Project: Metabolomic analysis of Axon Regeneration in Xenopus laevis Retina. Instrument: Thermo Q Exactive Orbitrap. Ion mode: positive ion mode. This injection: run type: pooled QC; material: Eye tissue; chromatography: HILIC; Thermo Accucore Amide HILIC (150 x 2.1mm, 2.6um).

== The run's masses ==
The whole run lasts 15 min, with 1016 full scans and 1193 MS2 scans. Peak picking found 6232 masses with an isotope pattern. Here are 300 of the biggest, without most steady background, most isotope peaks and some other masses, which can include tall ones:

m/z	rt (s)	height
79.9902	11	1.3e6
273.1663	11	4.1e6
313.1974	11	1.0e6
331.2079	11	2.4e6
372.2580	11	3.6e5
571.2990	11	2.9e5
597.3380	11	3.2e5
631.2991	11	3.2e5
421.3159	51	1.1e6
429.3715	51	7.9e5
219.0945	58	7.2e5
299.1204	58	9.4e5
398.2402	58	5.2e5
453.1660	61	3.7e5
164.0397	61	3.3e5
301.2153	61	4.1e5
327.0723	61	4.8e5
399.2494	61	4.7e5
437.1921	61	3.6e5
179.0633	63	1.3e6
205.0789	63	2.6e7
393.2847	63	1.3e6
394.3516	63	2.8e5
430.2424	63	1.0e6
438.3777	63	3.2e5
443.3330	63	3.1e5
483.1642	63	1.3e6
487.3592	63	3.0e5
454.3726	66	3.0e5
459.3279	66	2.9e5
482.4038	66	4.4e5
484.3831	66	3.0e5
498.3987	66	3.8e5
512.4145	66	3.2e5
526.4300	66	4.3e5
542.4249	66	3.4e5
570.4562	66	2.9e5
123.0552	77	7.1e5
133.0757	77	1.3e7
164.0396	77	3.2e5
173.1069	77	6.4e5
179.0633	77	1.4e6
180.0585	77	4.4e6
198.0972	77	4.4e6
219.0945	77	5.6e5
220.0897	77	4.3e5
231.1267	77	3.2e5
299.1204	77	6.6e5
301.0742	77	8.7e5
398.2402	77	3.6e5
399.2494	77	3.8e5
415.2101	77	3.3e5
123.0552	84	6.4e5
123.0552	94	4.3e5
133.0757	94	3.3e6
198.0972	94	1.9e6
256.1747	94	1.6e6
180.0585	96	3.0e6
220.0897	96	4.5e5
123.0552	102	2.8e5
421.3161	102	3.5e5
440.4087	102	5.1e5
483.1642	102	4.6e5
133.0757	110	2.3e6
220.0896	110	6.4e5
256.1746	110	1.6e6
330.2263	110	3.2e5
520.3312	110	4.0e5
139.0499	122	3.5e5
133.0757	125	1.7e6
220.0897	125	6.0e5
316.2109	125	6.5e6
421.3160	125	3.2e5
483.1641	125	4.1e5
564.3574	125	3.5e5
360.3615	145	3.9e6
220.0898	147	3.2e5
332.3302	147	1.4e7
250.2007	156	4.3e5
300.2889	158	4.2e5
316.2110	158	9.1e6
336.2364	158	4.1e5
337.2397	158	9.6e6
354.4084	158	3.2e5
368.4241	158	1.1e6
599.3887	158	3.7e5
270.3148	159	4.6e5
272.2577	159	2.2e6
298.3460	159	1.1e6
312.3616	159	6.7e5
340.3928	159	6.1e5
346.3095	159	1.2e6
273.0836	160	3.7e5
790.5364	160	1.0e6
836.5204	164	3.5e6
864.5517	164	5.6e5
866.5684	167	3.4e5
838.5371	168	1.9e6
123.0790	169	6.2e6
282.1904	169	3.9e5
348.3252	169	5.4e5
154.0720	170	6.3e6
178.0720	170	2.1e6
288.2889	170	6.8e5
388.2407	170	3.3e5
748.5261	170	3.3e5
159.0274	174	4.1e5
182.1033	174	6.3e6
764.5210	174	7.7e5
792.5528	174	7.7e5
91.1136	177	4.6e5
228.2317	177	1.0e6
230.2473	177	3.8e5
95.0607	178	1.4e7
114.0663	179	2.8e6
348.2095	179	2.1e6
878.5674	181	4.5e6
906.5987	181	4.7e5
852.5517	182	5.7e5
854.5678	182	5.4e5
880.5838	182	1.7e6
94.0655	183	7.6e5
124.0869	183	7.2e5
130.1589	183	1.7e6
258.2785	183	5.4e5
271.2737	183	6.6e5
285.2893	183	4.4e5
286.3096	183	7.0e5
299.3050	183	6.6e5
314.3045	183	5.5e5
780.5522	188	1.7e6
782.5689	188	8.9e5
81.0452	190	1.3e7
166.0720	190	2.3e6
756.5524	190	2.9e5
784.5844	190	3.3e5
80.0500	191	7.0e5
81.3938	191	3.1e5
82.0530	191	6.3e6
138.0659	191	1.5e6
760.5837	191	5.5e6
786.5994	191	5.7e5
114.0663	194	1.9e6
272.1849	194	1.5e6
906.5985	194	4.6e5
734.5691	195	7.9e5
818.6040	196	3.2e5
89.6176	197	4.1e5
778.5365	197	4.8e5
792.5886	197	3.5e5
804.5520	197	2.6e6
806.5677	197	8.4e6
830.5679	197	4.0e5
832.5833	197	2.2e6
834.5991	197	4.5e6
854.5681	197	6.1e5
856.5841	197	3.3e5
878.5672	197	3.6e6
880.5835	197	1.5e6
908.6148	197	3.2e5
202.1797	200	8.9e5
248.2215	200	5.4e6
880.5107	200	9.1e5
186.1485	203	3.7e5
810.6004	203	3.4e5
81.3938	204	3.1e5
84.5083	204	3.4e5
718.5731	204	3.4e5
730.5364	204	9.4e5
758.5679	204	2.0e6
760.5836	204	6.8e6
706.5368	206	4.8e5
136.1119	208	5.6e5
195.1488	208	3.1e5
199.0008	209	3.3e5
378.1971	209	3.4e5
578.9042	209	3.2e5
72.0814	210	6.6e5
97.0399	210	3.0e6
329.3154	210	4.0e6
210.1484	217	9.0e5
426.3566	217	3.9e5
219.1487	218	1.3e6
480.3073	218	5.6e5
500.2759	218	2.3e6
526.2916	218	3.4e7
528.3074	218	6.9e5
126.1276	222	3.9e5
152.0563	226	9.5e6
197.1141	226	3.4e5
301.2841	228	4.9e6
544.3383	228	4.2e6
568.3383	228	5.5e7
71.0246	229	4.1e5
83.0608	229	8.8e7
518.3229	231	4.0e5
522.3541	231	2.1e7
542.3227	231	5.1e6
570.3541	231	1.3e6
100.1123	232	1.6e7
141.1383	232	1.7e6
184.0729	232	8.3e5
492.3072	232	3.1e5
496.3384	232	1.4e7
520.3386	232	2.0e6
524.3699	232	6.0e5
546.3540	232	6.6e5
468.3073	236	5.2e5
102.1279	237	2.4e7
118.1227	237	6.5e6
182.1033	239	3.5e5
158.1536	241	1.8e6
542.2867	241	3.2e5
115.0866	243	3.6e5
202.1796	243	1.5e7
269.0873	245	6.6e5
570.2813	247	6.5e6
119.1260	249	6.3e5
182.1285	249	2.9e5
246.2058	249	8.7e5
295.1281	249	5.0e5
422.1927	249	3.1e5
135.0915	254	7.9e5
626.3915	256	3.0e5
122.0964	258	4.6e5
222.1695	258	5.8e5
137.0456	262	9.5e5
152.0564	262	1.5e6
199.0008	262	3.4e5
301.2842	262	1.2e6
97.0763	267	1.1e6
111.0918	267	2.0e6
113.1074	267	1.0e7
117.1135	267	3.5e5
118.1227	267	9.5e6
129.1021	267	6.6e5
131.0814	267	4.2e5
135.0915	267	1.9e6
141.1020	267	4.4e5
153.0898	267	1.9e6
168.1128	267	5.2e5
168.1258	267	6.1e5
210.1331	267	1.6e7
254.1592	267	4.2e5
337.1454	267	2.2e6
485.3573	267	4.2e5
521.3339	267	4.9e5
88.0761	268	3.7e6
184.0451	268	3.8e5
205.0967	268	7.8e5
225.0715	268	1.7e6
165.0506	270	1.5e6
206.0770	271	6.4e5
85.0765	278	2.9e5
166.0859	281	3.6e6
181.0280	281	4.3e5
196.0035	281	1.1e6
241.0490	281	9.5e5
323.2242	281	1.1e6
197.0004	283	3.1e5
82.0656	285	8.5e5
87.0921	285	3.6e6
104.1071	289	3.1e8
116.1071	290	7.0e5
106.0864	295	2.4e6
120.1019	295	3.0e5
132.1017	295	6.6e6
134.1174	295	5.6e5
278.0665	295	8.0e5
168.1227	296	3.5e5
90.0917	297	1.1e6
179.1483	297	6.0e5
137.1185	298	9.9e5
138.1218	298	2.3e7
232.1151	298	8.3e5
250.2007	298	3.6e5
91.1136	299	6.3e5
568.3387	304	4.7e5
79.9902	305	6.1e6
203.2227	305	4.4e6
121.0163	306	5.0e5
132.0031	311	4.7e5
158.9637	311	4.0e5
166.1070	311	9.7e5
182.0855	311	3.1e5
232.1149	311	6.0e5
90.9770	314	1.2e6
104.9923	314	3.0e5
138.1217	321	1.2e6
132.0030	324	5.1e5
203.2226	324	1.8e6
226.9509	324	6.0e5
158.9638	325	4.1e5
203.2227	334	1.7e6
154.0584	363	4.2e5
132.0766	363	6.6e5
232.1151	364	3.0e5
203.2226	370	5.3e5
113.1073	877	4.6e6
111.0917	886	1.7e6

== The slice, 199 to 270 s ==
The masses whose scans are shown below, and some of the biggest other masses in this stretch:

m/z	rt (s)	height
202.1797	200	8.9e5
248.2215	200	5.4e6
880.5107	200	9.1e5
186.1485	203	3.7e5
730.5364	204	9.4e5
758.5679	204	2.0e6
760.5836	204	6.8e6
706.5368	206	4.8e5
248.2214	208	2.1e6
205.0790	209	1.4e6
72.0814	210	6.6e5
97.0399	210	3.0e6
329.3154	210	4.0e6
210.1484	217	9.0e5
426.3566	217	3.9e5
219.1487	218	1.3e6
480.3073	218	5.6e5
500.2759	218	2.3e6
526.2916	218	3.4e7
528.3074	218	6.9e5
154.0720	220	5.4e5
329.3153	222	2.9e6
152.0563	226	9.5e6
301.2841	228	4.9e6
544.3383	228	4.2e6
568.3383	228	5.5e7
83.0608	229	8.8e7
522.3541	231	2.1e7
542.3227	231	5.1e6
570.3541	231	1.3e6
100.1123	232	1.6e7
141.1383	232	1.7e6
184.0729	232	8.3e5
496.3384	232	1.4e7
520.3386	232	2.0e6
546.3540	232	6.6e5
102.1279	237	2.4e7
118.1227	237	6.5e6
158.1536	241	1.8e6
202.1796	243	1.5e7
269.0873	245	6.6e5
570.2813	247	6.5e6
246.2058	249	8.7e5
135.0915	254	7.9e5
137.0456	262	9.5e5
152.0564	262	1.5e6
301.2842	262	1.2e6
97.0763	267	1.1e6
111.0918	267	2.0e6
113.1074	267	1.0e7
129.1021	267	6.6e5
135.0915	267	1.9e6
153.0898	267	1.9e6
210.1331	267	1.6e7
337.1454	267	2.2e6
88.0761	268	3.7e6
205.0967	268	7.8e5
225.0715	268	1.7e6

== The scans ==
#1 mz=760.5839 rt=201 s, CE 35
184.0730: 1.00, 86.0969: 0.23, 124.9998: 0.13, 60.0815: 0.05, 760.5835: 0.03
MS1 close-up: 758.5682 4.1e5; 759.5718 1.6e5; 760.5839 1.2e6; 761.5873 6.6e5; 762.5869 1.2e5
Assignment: Lipid: PC 34:1 (C42H82NO8P, [M+H]+).

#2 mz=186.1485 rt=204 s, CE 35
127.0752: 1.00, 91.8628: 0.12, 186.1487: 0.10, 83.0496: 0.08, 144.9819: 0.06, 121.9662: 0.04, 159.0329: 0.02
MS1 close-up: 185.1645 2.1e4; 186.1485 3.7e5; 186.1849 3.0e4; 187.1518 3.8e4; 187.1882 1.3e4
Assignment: Peaks explained: 127.0752 C7H11O2+, 83.0496 C5H7O+. Composition C10H20NO2+; not identified further.

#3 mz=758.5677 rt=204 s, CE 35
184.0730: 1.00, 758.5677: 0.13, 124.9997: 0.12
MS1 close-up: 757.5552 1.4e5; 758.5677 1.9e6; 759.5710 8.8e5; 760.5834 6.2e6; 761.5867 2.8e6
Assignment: C42H81NO8P+; most likely C42H80NO8P as [M+H]+. No structure assigned. Likely class: Glycerophospholipids.

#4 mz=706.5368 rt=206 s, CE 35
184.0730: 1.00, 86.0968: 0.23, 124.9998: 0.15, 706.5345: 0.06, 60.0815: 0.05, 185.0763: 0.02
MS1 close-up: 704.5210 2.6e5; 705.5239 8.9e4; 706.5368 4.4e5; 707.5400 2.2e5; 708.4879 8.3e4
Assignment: Peaks explained: 184.0730 C5H15NO4P+, 86.0968 C5H12N+. [M+H]+ of PC 30:0, C38H76NO8P (rule-based lipid annotation). Only the total of carbons and double bonds is known.

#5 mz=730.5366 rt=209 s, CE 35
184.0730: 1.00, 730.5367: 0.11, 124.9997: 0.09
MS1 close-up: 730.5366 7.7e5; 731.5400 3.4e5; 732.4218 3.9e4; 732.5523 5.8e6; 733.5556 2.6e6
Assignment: Peaks explained: 184.0730 C5H15NO4P+, 124.9997 C2H6O4P+. Composition C40H77NO8P+; not identified further. Likely class: Glycerophospholipids.

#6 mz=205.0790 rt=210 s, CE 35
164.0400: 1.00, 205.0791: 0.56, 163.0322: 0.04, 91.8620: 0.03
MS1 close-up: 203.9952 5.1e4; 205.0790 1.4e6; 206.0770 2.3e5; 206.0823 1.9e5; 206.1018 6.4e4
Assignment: Composition C11H13N2S+; not identified further.

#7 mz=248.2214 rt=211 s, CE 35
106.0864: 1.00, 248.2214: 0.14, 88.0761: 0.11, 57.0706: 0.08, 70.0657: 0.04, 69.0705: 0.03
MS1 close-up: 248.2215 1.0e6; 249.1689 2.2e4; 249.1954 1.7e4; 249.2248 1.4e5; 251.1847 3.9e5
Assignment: Assigned product ions: 106.0864 C4H12NO2+, 88.0761 C4H10NO+, 57.0706 C4H9+. C13H30NO3+; most likely C13H29NO3 as [M+H]+. No structure assigned. Likely class: Organonitrogen compounds.

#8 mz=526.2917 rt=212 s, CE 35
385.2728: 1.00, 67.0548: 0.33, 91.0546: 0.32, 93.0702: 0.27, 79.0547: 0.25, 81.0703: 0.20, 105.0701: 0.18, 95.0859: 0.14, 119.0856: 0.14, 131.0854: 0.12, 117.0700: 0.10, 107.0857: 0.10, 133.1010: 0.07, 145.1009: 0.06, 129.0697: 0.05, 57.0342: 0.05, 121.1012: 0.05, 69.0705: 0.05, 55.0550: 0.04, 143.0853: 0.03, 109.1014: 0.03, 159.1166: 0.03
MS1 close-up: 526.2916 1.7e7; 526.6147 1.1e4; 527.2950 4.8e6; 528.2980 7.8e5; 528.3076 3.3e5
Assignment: Fragments are those of a lysophosphatidylethanolamine. Mass fits LPE 22:6, C27H44NO7P, as [M+H]+.

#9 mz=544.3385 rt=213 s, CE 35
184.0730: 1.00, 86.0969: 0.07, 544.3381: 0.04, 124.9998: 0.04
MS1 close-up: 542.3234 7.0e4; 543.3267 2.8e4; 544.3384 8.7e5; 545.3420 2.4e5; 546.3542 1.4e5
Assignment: Tentatively the lipid LPC 20:4 (C28H50NO7P, [M+H]+).

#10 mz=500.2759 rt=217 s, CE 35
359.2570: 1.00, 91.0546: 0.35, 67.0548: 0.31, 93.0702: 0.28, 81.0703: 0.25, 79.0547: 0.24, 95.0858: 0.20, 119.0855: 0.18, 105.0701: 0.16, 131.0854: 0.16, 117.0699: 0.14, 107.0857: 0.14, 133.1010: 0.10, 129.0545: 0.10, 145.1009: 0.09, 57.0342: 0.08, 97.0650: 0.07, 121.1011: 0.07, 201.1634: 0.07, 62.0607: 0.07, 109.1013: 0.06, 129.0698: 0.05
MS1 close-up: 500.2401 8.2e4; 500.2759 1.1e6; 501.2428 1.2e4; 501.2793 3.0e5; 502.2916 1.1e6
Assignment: Lipid: LPE 20:5 (C25H42NO7P, [M+H]+).

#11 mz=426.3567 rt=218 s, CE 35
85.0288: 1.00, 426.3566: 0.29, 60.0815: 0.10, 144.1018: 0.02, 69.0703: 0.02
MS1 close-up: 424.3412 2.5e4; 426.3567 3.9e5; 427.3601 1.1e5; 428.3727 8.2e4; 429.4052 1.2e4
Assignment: Composition C25H48NO4+; not identified further. Likely class: Fatty Acyls.

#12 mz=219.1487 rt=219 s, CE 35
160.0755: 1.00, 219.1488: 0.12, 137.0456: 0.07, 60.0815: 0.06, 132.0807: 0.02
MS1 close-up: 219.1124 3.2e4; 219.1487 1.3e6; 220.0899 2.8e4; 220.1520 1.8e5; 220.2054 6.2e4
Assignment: Neutral losses: C3H9N to 160.0755. Composition C13H19N2O+; not identified further. Likely class: Indoles and derivatives.

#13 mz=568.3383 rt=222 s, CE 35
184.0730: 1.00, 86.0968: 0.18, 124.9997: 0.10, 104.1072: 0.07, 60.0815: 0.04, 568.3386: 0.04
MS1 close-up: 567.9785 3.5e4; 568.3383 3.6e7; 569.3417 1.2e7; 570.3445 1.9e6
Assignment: Lipid: LPC 22:6 (C30H50NO7P, [M+H]+).

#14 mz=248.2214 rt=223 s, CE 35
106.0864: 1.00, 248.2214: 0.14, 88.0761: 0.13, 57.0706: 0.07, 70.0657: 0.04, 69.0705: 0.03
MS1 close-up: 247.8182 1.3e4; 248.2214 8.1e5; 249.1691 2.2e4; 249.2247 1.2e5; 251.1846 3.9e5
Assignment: Assigned ions: 106.0864 C4H12NO2+, 88.0761 C4H10NO+, 57.0706 C4H9+. Composition C13H30NO3+; not identified further. Likely class: Organonitrogen compounds.

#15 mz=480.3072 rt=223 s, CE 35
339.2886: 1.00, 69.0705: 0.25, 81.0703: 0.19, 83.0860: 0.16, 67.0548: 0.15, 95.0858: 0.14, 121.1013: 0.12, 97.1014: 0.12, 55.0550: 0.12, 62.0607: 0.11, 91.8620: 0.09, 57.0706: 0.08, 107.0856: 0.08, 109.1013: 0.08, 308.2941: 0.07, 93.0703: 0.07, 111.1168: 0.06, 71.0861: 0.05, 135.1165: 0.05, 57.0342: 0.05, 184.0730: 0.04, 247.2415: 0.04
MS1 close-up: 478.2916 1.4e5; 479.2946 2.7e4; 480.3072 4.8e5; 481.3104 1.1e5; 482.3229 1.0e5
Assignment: Level 3: LPE 18:1 | C23H46NO7P | [M+H]+.

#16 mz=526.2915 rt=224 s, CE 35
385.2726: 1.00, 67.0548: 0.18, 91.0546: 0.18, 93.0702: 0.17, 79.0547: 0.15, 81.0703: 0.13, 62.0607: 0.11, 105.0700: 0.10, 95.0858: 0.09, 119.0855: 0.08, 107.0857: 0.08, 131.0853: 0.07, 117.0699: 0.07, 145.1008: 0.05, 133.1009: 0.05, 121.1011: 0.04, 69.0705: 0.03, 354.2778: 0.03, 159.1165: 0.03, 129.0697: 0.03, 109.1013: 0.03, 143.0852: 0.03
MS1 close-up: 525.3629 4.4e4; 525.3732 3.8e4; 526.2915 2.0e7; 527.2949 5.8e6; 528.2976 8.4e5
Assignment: Fragments: 93.0702 C7H9+, 91.0546 C7H7+, 79.0547 C6H7+, 67.0548 C5H7+. Fragments are those of a lysophosphatidylethanolamine. Mass fits LPE 22:6, C27H44NO7P, as [M+H]+. The chain is known only by its carbons and double bonds.

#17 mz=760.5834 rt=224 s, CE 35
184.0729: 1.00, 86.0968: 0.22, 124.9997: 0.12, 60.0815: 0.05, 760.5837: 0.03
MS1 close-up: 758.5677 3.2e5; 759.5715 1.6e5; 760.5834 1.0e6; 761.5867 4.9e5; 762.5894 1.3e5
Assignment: Assigned product ions: 184.0729 C5H15NO4P+, 124.9997 C2H6O4P+, 86.0968 C5H12N+, 60.0815 C3H10N+. Lipid: PC 34:1 (C42H82NO8P, [M+H]+).

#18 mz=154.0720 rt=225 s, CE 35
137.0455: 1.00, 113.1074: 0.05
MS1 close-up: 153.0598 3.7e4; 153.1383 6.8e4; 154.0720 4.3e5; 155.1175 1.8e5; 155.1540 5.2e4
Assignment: C5H8N5O+; most likely C5H7N5O as [M+H]+. No structure assigned.
Candidates for C5H7N5O [M+H]+, with the chance of each: Hydracarbazine, NNc1ccc(C(N)=O)nn1 (0.42) | other (0.58)

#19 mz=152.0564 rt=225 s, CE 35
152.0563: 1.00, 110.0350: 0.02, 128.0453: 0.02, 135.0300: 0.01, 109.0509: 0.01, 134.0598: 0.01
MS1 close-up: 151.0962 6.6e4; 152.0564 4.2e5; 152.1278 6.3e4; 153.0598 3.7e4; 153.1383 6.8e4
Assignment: Composition C5H6N5O+; not identified further. Likely class: Imidazopyrimidines.

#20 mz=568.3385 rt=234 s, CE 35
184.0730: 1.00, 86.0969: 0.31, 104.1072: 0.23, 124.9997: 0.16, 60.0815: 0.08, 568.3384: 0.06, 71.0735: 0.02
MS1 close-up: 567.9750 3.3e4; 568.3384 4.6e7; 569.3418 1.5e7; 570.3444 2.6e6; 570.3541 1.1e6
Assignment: Assigned product ions: 184.0730 C5H15NO4P+, 104.1072 C5H14NO+, 86.0969 C5H12N+. [M+H]+ of LPC 22:6, C30H50NO7P (rule-based lipid annotation).

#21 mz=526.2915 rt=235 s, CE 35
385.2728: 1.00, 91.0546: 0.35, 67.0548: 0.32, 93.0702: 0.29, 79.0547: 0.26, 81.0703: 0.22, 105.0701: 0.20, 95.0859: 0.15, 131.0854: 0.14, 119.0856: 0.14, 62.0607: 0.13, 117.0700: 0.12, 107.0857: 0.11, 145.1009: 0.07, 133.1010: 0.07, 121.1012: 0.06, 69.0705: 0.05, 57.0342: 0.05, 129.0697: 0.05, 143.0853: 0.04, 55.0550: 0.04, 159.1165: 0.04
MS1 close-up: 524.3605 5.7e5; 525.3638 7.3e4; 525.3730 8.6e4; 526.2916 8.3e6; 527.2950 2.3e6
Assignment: Peaks explained: 93.0702 C7H9+, 91.0546 C7H7+, 67.0548 C5H7+. Fragments are those of a lysophosphatidylethanolamine. Mass fits LPE 22:6, C27H44NO7P, as [M+H]+.

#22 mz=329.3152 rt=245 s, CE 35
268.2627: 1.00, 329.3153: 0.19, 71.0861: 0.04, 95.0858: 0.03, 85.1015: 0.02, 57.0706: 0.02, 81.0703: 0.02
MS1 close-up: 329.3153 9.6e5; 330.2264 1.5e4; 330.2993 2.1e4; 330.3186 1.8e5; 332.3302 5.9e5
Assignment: Composition C19H41N2O2+; not identified further.

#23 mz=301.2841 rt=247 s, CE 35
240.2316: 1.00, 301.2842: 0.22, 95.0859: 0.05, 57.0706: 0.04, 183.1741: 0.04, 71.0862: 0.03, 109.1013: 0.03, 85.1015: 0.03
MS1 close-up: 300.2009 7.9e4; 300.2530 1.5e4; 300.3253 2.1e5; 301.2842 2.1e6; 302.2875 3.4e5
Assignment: Assigned ions: 95.0859 C7H11+, 57.0706 C4H9+. Composition C17H37N2O2+; not identified further.

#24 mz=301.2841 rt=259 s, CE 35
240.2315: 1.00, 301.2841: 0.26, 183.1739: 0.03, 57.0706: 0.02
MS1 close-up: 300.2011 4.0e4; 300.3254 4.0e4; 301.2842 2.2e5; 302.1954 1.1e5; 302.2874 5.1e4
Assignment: Composition C17H37N2O2+; not identified further.

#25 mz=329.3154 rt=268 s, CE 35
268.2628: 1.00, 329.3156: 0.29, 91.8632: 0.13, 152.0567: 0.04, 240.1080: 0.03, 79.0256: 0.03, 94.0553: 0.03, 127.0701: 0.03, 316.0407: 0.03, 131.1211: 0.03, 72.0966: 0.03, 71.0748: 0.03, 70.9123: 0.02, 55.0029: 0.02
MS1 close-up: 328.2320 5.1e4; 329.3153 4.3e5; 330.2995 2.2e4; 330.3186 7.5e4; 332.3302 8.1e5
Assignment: Ion formula probably C19H41N2O2+.

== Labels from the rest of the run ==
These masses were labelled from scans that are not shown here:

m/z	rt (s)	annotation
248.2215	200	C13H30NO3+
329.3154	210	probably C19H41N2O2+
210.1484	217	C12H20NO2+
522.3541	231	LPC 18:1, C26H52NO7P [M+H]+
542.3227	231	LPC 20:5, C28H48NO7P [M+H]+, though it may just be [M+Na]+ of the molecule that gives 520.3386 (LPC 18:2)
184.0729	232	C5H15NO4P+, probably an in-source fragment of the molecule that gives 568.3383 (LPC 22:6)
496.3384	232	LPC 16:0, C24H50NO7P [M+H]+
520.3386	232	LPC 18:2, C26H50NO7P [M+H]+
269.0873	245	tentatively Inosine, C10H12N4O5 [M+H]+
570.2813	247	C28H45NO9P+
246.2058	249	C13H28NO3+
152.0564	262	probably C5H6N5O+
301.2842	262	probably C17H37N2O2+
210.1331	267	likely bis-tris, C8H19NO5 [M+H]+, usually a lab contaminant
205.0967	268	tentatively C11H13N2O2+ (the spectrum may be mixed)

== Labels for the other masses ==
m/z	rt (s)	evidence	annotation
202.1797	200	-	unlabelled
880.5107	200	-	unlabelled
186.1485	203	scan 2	C10H20NO2+
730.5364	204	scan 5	C40H77NO8P+
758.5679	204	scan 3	probably C42H80NO8P [M+H]+
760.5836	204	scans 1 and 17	PC 34:1, C42H82NO8P [M+H]+
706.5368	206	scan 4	PC 30:0, C38H76NO8P [M+H]+
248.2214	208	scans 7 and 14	probably C13H29NO3 [M+H]+
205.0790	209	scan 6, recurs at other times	C11H13N2S+ (perhaps background, or a peak's tail)
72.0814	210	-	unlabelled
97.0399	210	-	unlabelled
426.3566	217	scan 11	C25H48NO4+
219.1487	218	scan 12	C13H19N2O+
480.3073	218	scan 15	LPE 18:1, C23H46NO7P [M+H]+
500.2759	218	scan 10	LPE 20:5, C25H42NO7P [M+H]+
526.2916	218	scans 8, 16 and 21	LPE 22:6, C27H44NO7P [M+H]+
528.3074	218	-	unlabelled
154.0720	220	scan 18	probably C5H7N5O [M+H]+
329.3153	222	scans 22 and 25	probably C19H41N2O2+
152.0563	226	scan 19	C5H6N5O+
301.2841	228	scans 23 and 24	probably C17H37N2O2+
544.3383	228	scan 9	tentatively LPC 20:4, C28H50NO7P [M+H]+
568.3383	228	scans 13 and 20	LPC 22:6, C30H50NO7P [M+H]+
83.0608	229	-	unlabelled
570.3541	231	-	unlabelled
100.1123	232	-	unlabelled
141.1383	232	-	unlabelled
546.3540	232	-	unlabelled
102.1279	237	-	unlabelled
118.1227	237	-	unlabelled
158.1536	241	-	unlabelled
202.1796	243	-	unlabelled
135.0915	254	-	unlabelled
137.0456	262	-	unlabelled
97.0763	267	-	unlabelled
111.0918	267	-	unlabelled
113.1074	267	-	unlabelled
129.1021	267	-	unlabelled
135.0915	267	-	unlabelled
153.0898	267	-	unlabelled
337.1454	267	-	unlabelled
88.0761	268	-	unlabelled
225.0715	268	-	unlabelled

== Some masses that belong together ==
- At 228 s, 2 masses probably come from one molecule, LPC 22:6 (C30H50NO7P): 568.3383 [M+H]+ and 184.0729 fragment.